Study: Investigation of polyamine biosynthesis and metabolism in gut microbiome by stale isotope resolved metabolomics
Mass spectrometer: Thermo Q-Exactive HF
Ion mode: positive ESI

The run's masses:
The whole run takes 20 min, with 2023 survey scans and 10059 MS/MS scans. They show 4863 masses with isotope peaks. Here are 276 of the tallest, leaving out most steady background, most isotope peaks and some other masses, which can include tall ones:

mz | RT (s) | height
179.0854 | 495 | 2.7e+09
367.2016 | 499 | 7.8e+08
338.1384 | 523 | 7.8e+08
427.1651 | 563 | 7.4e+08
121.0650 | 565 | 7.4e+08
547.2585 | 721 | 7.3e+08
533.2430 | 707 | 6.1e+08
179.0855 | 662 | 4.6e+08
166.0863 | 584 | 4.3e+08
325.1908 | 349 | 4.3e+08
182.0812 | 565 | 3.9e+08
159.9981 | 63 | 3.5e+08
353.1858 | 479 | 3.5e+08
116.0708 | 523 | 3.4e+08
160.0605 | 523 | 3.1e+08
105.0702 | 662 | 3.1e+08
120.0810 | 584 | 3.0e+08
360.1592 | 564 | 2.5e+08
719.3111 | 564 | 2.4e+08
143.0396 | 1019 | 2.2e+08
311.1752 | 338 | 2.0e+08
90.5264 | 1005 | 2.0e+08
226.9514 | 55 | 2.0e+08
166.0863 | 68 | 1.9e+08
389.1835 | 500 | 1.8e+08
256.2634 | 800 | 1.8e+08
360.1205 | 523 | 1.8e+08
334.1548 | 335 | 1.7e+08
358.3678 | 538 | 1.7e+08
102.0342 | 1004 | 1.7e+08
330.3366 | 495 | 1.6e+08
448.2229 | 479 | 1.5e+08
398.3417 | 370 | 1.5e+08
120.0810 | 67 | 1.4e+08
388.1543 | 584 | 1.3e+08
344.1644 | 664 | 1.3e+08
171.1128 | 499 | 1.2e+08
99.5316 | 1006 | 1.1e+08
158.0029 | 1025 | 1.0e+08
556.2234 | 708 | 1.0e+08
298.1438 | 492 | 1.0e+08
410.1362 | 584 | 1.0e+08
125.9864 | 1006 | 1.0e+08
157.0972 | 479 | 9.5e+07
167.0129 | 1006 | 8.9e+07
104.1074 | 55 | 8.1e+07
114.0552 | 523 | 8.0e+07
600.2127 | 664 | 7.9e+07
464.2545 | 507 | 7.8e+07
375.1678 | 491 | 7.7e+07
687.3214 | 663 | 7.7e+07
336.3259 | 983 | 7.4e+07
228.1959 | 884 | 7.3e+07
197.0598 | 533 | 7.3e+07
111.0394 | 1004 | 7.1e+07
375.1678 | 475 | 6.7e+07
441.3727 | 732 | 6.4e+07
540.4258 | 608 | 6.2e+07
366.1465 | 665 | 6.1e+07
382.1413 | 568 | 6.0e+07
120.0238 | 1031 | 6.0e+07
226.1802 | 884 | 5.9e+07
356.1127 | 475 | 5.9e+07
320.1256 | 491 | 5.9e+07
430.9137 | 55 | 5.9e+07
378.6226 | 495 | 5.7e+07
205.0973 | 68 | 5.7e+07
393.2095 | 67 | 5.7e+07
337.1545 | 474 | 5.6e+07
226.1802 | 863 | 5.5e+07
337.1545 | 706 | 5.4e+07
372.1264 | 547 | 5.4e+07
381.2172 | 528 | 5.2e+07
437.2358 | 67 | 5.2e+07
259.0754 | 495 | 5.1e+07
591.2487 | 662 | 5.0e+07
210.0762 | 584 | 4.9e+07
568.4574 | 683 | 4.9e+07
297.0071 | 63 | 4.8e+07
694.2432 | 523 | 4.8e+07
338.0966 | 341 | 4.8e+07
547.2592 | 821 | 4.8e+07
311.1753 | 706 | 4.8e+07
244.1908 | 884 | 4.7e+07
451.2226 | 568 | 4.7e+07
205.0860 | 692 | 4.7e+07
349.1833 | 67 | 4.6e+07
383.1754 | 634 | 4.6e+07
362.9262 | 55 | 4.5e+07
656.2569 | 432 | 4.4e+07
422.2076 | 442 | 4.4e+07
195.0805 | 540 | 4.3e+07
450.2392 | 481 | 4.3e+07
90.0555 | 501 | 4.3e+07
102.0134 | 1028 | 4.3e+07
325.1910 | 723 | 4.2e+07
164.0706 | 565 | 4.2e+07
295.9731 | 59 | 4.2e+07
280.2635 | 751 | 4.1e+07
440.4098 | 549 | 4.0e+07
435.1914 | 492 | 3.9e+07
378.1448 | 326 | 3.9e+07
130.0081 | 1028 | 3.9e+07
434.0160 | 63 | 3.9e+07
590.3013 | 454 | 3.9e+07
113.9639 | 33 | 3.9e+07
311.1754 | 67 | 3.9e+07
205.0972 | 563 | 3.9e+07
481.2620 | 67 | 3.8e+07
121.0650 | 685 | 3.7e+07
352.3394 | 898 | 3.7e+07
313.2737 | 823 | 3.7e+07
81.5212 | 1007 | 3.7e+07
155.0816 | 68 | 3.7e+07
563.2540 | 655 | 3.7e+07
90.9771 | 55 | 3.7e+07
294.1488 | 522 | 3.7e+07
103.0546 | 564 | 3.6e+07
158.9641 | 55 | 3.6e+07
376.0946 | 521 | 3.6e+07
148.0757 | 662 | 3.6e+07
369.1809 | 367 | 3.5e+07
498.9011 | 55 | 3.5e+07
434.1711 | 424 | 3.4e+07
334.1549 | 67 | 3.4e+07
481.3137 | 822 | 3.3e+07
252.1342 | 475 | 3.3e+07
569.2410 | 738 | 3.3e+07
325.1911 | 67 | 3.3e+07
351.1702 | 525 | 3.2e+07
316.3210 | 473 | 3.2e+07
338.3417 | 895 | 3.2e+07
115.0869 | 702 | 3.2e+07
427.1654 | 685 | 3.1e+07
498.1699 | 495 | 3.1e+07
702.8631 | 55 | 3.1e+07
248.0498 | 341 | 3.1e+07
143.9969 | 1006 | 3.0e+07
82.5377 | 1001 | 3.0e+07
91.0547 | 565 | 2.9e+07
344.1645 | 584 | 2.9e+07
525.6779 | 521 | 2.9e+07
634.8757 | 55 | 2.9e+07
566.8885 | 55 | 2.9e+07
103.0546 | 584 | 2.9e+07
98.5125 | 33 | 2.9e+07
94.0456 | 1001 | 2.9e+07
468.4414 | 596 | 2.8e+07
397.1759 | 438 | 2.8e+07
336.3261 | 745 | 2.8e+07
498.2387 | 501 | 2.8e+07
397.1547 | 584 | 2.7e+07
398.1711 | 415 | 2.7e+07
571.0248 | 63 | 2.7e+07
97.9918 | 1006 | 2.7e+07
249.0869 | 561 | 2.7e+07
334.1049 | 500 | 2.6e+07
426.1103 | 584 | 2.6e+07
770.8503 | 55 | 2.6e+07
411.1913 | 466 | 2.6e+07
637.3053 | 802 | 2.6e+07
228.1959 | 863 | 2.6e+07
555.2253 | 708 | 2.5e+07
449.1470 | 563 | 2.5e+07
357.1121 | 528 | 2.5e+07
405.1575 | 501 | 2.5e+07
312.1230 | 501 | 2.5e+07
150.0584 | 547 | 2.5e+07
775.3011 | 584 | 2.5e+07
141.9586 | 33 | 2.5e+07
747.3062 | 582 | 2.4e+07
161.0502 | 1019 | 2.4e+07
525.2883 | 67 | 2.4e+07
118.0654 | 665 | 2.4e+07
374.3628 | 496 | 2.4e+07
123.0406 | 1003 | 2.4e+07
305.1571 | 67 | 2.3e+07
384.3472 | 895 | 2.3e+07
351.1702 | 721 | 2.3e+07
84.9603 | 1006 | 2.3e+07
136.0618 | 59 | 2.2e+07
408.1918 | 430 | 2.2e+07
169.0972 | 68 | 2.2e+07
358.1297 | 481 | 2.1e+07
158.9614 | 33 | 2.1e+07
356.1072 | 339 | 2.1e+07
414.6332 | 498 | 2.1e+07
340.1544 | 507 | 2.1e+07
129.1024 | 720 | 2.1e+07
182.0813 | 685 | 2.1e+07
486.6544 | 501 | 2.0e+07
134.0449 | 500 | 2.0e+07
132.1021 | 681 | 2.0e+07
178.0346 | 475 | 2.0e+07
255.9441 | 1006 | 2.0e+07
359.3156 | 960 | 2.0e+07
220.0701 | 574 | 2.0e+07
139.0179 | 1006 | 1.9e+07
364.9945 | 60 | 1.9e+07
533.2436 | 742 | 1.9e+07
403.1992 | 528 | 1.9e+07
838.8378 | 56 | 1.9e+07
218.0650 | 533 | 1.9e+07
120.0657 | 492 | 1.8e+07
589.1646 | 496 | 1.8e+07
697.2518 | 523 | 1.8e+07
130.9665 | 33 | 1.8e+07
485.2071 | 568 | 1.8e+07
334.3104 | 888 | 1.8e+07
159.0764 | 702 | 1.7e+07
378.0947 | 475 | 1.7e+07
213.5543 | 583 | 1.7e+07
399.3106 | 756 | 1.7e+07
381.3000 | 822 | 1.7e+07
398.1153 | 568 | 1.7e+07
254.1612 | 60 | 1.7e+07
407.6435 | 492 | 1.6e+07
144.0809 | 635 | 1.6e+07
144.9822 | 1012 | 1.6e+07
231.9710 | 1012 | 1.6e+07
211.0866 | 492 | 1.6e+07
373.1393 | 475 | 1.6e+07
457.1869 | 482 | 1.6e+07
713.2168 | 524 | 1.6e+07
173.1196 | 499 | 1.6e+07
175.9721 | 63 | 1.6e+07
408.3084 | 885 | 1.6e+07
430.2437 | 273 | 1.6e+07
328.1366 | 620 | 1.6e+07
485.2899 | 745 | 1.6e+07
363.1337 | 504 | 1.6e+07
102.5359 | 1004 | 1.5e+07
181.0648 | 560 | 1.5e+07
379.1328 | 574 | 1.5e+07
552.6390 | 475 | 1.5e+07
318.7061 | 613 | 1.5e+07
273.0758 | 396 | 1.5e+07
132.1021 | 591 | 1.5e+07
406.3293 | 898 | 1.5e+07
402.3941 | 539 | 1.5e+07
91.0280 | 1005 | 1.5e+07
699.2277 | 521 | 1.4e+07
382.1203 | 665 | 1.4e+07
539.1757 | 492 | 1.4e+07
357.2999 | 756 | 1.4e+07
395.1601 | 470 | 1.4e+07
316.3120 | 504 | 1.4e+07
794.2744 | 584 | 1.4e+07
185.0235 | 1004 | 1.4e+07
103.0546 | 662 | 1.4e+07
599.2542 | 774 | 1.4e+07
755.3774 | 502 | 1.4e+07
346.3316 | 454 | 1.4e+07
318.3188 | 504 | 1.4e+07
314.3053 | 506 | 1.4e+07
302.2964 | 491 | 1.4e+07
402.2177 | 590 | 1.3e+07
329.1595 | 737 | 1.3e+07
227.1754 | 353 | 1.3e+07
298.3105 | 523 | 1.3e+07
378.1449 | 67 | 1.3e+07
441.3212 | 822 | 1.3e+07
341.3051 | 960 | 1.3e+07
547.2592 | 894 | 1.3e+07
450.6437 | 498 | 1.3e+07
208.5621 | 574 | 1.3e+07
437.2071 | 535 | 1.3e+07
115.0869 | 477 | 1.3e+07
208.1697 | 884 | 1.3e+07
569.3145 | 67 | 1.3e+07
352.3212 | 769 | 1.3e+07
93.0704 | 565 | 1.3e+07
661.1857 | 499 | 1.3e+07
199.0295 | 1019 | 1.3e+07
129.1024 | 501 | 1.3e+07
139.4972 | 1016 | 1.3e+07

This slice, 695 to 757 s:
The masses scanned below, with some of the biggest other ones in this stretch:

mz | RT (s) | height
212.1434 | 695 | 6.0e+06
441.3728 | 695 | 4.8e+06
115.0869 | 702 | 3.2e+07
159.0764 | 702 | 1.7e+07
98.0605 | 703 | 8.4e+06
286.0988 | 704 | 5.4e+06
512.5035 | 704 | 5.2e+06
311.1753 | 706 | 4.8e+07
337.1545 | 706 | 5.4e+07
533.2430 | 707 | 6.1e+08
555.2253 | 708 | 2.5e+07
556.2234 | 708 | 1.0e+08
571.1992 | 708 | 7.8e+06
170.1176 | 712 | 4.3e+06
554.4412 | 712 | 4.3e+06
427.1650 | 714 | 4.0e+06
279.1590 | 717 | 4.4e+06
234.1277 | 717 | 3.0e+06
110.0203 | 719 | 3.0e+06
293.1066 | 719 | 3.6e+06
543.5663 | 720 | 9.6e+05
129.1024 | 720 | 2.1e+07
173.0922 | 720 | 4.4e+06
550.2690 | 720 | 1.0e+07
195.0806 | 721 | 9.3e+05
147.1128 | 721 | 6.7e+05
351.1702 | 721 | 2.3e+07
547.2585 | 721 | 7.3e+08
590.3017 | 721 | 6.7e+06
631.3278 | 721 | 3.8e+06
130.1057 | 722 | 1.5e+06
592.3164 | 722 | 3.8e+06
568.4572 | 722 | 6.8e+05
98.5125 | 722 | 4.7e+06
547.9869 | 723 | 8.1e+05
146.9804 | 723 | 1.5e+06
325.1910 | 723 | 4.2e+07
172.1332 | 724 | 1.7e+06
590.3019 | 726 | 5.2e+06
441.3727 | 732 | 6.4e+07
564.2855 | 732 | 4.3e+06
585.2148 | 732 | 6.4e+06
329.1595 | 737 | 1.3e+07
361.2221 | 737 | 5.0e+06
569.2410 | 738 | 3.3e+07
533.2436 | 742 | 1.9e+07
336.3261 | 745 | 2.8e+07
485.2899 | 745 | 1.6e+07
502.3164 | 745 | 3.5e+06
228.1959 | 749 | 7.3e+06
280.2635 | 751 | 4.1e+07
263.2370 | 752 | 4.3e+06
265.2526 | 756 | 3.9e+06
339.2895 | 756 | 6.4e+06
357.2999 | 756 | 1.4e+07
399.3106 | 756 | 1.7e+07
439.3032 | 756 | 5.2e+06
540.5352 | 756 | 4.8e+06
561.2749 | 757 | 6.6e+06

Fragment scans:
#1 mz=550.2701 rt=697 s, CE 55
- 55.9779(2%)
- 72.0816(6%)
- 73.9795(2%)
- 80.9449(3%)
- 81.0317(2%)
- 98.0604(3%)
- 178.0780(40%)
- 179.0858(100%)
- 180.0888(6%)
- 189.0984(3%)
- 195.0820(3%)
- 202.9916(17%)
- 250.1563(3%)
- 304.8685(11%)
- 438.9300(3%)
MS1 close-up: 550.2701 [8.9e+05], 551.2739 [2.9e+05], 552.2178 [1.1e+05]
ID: The ion is C34H36N3O4+. Another ion of the same compound would help confirm this.
Assigned peaks:
  72.0816 C4H10N+
  178.0780 C14H10+•
  179.0858 C14H11+

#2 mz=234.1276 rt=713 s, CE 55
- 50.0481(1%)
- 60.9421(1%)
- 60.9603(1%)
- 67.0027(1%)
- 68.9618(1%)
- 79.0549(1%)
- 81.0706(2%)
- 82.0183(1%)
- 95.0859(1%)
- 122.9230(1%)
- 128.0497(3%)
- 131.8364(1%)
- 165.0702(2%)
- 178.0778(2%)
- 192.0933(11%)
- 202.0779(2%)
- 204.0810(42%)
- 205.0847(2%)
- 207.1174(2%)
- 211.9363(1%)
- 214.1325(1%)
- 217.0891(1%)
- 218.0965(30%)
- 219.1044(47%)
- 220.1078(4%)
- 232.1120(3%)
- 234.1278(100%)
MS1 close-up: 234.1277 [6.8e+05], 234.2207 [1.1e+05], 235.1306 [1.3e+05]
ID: The ion is C17H16N+.
Assigned peaks:
  128.0497 C9H6N+
  165.0702 C13H9+
  192.0933 C15H12+•
  204.0810 C15H10N+
  207.1174 C16H15+
  218.0965 C16H12N+
  219.1044 C16H13N+•
  234.1278 C17H16N+ (precursor)

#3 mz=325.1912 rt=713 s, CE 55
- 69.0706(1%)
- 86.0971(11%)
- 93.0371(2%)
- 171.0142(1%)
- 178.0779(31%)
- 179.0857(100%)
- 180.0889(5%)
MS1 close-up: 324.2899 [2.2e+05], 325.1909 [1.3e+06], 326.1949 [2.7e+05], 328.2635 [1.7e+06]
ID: The ion is C20H25N2O2+. Class: Fluorenes.
Assigned peaks:
  86.0971 C5H12N+
  178.0779 C14H10+•
  179.0857 C14H11+

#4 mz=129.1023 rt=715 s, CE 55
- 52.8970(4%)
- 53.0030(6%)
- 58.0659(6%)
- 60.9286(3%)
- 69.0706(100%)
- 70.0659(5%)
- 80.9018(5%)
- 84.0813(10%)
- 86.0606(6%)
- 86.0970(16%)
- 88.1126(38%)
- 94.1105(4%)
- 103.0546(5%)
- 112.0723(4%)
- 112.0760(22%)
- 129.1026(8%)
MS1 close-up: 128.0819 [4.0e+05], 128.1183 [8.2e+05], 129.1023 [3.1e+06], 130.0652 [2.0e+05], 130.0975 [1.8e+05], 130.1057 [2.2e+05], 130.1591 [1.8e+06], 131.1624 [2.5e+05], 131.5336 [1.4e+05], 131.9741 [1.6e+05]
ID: The ion is C6H13N2O+.
Assigned peaks:
  53.0030 C3HO+
  58.0659 C3H8N+
  69.0706 C5H9+
  70.0659 C4H8N+
  84.0813 C5H10N+
  86.0606 C4H8NO+
  86.0970 C5H12N+
  112.0760 C6H10NO+
  129.1026 C6H13N2O+ (precursor)
Chance of each structure for C6H12N2O [M+H]+:
  5-isocyanatopentan-1-amine, NCCCCCN=C=O: 34%
  piperidine-1-carboxamide, NC(=O)N1CCCCC1: 5%
  1,3-diazocan-2-one, O=C1NCCCCCN1: 4%
  none of these: 57%

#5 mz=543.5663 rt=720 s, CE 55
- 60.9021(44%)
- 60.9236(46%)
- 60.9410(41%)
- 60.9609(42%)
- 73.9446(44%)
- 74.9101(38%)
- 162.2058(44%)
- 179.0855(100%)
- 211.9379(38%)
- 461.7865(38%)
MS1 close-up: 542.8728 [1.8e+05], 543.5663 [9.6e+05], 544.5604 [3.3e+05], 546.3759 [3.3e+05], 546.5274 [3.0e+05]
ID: Likely inorganic or metal-containing ion.

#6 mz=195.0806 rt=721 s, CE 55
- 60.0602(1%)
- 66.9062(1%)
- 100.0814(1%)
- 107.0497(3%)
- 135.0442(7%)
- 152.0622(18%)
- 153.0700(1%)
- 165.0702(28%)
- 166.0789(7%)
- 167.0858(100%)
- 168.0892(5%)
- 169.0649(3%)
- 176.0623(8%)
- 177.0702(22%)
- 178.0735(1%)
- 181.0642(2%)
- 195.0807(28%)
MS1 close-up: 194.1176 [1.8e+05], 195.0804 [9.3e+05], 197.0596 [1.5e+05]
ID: The ion is C14H11O+.
Assigned peaks:
  152.0622 C12H8+•
  165.0702 C13H9+
  167.0858 C13H11+
  177.0702 C14H9+
  195.0807 C14H11O+ (precursor)

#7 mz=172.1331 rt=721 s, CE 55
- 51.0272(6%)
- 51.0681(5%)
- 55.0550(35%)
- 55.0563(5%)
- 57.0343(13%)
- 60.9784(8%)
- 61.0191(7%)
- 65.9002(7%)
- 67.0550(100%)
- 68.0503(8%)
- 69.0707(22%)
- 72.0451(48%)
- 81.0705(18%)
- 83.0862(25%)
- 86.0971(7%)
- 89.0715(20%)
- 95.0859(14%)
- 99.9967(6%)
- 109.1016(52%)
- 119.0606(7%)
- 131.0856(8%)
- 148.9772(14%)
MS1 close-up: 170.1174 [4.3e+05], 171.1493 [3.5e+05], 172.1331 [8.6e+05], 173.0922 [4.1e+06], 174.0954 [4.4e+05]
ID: The ion is C9H18NO2+.
Assigned peaks:
  55.0550 C4H7+
  57.0343 C3H5O+
  67.0550 C5H7+
  69.0707 C5H9+
  81.0705 C6H9+
  83.0862 C6H11+
  95.0859 C7H11+
  109.1016 C8H13+

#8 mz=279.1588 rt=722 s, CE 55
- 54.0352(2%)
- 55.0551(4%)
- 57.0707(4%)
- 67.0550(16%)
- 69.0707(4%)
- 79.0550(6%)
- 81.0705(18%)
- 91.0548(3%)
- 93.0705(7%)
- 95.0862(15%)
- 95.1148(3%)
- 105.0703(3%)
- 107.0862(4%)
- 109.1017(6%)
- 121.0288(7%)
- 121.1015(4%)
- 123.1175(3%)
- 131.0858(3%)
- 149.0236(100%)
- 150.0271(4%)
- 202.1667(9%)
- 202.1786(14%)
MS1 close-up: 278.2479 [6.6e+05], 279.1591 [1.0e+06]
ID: C16H23O4+; most likely C16H22O4 as [M+H]+. No structure assigned. Class: Benzene and substituted derivatives.
Assigned peaks:
  67.0550 C5H7+
  69.0707 C5H9+
  79.0550 C6H7+
  81.0705 C6H9+
  93.0705 C7H9+
  95.0862 C7H11+
  109.1017 C8H13+
  121.0288 C7H5O2+
  149.0236 C8H5O3+

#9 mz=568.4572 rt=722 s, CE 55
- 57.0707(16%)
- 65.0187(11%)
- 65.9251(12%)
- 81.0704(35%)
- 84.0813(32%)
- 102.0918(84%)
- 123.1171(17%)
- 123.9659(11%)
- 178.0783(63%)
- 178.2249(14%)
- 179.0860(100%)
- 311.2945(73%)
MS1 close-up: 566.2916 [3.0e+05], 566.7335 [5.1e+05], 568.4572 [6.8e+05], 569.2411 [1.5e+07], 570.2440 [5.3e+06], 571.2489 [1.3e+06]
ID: Fragments with one fitting formula: 123.1171 C9H15+, 102.0918 C5H12NO+, 84.0813 C5H10N+, 81.0704 C6H9+. The spectrum may be mixed.

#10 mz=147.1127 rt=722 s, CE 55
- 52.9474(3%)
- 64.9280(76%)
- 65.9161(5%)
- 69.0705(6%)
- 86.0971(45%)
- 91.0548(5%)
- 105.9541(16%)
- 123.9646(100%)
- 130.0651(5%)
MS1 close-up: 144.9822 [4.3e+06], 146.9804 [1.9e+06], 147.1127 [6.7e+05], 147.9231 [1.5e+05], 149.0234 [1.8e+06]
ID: Tentative composition C6H15N2O2+. Some main peaks are unassigned, so the spectrum may be mixed. The spectrum may be mixed.

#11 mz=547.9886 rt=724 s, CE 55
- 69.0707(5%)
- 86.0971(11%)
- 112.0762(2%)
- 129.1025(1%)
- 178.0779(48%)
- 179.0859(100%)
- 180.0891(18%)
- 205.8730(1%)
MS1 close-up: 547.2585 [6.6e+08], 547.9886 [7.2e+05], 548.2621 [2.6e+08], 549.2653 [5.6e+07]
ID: Fragments with one fitting formula: 86.0971 C5H12N+. The spectrum may be mixed.

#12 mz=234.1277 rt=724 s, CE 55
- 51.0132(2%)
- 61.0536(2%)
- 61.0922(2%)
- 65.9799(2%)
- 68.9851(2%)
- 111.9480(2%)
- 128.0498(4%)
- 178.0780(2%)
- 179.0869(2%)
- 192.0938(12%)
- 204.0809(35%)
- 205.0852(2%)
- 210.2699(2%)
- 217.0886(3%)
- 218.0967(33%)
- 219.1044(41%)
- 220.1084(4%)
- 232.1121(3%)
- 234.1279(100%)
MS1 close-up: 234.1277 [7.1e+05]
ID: The ion is C17H16N+.
Assigned peaks:
  128.0498 C9H6N+
  179.0869 C14H11+
  192.0938 C15H12+•
  204.0809 C15H10N+
  218.0967 C16H12N+
  219.1044 C16H13N+•
  234.1279 C17H16N+ (precursor)

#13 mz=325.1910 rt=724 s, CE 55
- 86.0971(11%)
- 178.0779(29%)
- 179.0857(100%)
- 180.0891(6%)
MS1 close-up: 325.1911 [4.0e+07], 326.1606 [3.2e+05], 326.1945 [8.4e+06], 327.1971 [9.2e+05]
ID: The ion is C20H25N2O2+.
Assigned peaks:
  86.0971 C5H12N+
  178.0779 C14H10+•
  179.0857 C14H11+

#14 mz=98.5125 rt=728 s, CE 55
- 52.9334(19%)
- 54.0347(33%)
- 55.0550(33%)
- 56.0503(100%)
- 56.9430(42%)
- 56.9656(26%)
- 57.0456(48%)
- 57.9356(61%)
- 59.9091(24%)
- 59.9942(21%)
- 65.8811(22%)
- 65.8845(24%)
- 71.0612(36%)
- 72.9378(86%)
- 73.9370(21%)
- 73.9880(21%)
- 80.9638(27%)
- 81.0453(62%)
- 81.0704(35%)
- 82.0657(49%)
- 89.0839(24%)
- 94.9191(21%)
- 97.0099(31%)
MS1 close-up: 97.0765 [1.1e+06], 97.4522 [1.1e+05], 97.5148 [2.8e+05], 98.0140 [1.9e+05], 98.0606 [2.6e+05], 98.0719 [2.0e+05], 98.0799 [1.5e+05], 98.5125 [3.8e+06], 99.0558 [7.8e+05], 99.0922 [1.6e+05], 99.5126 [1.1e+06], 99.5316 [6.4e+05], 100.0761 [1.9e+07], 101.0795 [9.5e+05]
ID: No annotation.

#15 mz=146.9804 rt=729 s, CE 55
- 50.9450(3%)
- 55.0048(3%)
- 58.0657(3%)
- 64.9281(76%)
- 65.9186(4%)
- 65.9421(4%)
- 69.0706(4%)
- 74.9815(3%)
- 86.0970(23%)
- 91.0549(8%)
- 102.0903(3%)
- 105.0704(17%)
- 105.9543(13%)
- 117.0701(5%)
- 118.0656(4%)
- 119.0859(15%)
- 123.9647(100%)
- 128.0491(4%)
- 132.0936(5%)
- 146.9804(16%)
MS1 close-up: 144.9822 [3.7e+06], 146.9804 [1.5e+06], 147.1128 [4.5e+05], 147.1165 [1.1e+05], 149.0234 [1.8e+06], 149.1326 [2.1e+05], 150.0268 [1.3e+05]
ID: Likely inorganic or metal-containing ion.

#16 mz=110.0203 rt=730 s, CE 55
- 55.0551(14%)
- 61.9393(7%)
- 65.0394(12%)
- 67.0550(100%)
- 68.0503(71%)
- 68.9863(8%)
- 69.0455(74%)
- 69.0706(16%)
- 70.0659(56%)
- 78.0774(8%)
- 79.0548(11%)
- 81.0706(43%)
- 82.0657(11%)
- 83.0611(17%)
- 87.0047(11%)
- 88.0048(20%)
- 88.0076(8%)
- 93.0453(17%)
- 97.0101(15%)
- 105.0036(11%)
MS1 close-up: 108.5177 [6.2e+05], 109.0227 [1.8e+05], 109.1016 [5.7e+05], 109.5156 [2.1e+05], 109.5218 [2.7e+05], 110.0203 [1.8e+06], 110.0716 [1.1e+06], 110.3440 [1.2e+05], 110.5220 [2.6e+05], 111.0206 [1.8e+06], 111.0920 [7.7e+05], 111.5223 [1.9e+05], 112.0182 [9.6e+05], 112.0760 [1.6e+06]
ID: Unknown. The spectrum may be mixed.

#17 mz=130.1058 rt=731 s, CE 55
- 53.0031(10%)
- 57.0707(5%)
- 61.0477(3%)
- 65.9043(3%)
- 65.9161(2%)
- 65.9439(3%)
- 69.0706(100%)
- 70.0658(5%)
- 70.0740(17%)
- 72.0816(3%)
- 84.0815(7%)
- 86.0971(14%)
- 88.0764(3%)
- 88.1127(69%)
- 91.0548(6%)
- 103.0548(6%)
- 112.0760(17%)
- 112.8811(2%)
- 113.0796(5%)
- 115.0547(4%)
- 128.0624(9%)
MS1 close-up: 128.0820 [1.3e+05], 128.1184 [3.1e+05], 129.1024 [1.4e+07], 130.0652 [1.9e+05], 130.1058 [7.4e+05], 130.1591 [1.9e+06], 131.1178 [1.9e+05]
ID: The ion is C6H13N2O+. The selected precursor is its M+1 isotope peak. The spectrum may be mixed.

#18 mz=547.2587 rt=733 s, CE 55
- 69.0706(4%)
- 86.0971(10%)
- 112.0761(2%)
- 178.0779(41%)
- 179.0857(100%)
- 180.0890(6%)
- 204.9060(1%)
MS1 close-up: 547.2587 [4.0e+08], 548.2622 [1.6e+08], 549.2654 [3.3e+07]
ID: Tentative composition C35H35N2O4+.
Assigned peaks:
  69.0706 C5H9+
  86.0971 C5H12N+
  178.0779 C14H10+•
  179.0857 C14H11+

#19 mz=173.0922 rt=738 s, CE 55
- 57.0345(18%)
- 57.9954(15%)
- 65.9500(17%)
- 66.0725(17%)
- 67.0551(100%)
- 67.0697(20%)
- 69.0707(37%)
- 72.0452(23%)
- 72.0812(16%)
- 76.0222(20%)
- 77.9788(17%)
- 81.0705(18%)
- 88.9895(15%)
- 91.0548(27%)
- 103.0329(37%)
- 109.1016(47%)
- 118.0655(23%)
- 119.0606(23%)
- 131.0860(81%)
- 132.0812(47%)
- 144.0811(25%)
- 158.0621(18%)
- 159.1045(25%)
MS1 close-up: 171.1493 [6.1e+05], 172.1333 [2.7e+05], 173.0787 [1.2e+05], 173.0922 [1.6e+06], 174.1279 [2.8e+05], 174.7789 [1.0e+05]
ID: Precursor loses 3 H2O to 119.0606. Fragments with one fitting formula: 109.1016 C8H13+, 72.0812 C4H10N+.

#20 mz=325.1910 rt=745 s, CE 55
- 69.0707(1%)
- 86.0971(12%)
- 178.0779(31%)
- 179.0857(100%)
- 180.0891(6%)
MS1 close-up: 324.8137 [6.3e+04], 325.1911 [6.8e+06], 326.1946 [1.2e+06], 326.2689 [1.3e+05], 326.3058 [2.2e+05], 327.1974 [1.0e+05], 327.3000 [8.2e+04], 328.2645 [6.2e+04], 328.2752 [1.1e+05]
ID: The ion is C20H25N2O2+. Class: Fluorenes.
Assigned peaks:
  86.0971 C5H12N+
  178.0779 C14H10+•
  179.0857 C14H11+

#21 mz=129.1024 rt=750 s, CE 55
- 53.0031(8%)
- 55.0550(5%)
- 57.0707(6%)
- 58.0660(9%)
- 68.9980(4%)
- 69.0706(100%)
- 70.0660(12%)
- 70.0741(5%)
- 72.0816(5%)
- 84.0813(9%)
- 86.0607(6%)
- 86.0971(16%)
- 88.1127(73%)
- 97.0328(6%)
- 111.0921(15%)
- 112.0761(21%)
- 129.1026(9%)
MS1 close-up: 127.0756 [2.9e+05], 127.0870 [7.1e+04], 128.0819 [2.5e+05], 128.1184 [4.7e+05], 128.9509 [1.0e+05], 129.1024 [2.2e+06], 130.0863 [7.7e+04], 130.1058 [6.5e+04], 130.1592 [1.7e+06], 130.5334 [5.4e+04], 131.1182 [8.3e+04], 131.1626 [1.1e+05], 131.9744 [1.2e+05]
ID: The ion is C6H13N2O+.
Assigned peaks:
  53.0031 C3HO+
  55.0550 C4H7+
  57.0707 C4H9+
  58.0660 C3H8N+
  69.0706 C5H9+
  70.0660 C4H8N+
  72.0816 C4H10N+
  84.0813 C5H10N+
  86.0607 C4H8NO+
  86.0971 C5H12N+
  111.0921 C6H11N2+
  112.0761 C6H10NO+
  129.1026 C6H13N2O+ (precursor)
Chance of each structure for C6H12N2O [M+H]+:
  5-isocyanatopentan-1-amine, NCCCCCN=C=O: 34%
  piperidine-1-carboxamide, NC(=O)N1CCCCC1: 5%
  1,3-diazocan-2-one, O=C1NCCCCCN1: 4%
  none of these: 57%

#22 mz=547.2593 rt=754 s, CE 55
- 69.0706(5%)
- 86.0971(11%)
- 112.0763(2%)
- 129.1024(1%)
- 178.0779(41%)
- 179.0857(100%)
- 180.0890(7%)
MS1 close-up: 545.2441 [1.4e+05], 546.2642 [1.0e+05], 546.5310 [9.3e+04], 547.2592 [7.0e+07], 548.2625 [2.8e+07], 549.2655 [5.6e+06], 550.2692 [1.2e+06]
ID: Tentative composition C35H35N2O4+.
Assigned peaks:
  69.0706 C5H9+
  86.0971 C5H12N+
  178.0779 C14H10+•
  179.0857 C14H11+

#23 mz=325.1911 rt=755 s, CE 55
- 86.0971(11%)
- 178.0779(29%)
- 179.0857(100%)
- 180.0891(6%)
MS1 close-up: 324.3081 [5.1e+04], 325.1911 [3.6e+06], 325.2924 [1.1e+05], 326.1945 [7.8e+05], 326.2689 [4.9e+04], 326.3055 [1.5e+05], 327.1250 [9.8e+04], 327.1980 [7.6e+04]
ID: The ion is C20H25N2O2+. Class: Fluorenes.
Assigned peaks:
  86.0971 C5H12N+
  178.0779 C14H10+•
  179.0857 C14H11+

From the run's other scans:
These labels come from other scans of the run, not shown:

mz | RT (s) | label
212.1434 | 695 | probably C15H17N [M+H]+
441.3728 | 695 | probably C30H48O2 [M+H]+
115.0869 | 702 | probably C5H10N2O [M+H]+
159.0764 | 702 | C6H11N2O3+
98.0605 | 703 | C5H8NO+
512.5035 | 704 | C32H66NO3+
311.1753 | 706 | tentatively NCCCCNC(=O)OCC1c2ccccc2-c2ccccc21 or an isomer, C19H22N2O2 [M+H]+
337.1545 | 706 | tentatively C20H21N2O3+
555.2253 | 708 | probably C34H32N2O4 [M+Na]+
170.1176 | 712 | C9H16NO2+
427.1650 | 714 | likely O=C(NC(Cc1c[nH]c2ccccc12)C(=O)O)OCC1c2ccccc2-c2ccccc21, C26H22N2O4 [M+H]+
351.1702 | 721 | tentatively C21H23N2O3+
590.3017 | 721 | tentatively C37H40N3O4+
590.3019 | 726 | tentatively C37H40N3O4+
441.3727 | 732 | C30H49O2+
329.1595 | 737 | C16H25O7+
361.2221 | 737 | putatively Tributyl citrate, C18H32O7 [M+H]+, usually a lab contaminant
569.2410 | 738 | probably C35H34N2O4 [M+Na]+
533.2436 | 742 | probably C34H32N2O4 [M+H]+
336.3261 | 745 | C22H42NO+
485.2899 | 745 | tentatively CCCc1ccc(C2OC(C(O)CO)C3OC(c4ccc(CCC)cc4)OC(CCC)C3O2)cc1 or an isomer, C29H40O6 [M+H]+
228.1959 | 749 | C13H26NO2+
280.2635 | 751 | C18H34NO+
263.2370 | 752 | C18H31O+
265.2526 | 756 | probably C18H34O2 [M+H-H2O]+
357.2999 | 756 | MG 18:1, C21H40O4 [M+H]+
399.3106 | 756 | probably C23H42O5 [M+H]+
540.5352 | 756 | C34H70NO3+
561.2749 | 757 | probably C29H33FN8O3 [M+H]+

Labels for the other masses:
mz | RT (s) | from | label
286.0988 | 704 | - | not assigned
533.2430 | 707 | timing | probably [M+H]+ of the molecule that gives 555.2253 (C34H32N2O4)
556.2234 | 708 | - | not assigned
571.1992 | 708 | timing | probably [M+K]+ of the molecule that gives 555.2253 (C34H32N2O4)
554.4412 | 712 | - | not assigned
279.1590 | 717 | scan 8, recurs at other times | probably C16H22O4 [M+H]+ (perhaps background, or a peak's tail)
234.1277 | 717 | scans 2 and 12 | C17H16N+
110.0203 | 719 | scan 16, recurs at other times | not assigned (perhaps background, or a peak's tail)
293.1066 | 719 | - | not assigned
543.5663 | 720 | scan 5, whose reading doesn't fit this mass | not assigned
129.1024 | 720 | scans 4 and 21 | C6H13N2O+
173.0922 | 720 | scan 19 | not assigned
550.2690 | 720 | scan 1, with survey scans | probably an isotope peak of 547.2585, and not the ion that its scan alone suggests
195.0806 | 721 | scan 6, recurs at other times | C14H11O+ (perhaps background, or a peak's tail)
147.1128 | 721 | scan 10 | tentatively C6H15N2O2+ (the spectrum may be mixed)
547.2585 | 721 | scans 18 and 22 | tentatively C35H35N2O4+
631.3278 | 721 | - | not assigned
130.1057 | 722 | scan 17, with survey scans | probably an isotope peak of 129.1024
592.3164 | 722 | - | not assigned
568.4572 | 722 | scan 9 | not assigned
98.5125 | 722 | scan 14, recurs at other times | not assigned (perhaps background, or a peak's tail)
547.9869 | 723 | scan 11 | not assigned
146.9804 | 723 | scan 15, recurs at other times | probably an inorganic or metal-containing ion (perhaps background, or a peak's tail)
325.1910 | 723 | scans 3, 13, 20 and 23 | C20H25N2O2+
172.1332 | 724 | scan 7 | C9H18NO2+
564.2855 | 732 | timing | probably [M+NH4]+ of the molecule that gives 569.2410 (C35H34N2O4)
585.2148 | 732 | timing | probably [M+K]+ of the molecule that gives 569.2410 (C35H34N2O4)
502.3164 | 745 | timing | probably [M+NH4]+ of the molecule that gives 485.2899 (C29H40O6)
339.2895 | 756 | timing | probably [M+H-H2O]+ of the molecule that gives 357.2999 (MG 18:1)
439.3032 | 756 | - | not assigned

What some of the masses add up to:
- At 708 s, 3 masses probably come from one molecule, C34H32N2O4: 555.2253 [M+Na]+, 533.2430 [M+H]+ and 571.1992 [M+K]+.
- At 738 s, 3 masses probably come from one molecule, C35H34N2O4: 569.2410 [M+Na]+, 564.2855 [M+NH4]+ and 585.2148 [M+K]+.
- At 745 s, 2 masses probably come from one molecule, tentatively CCCc1ccc(C2OC(C(O)CO)C3OC(c4ccc(CCC)cc4)OC(CCC)C3O2)cc1 or an isomer (C29H40O6): 485.2899 [M+H]+ and 502.3164 [M+NH4]+.
- At 756 s, 2 masses probably come from one molecule, MG 18:1 (C21H40O4): 357.2999 [M+H]+ and 339.2895 [M+H-H2O]+.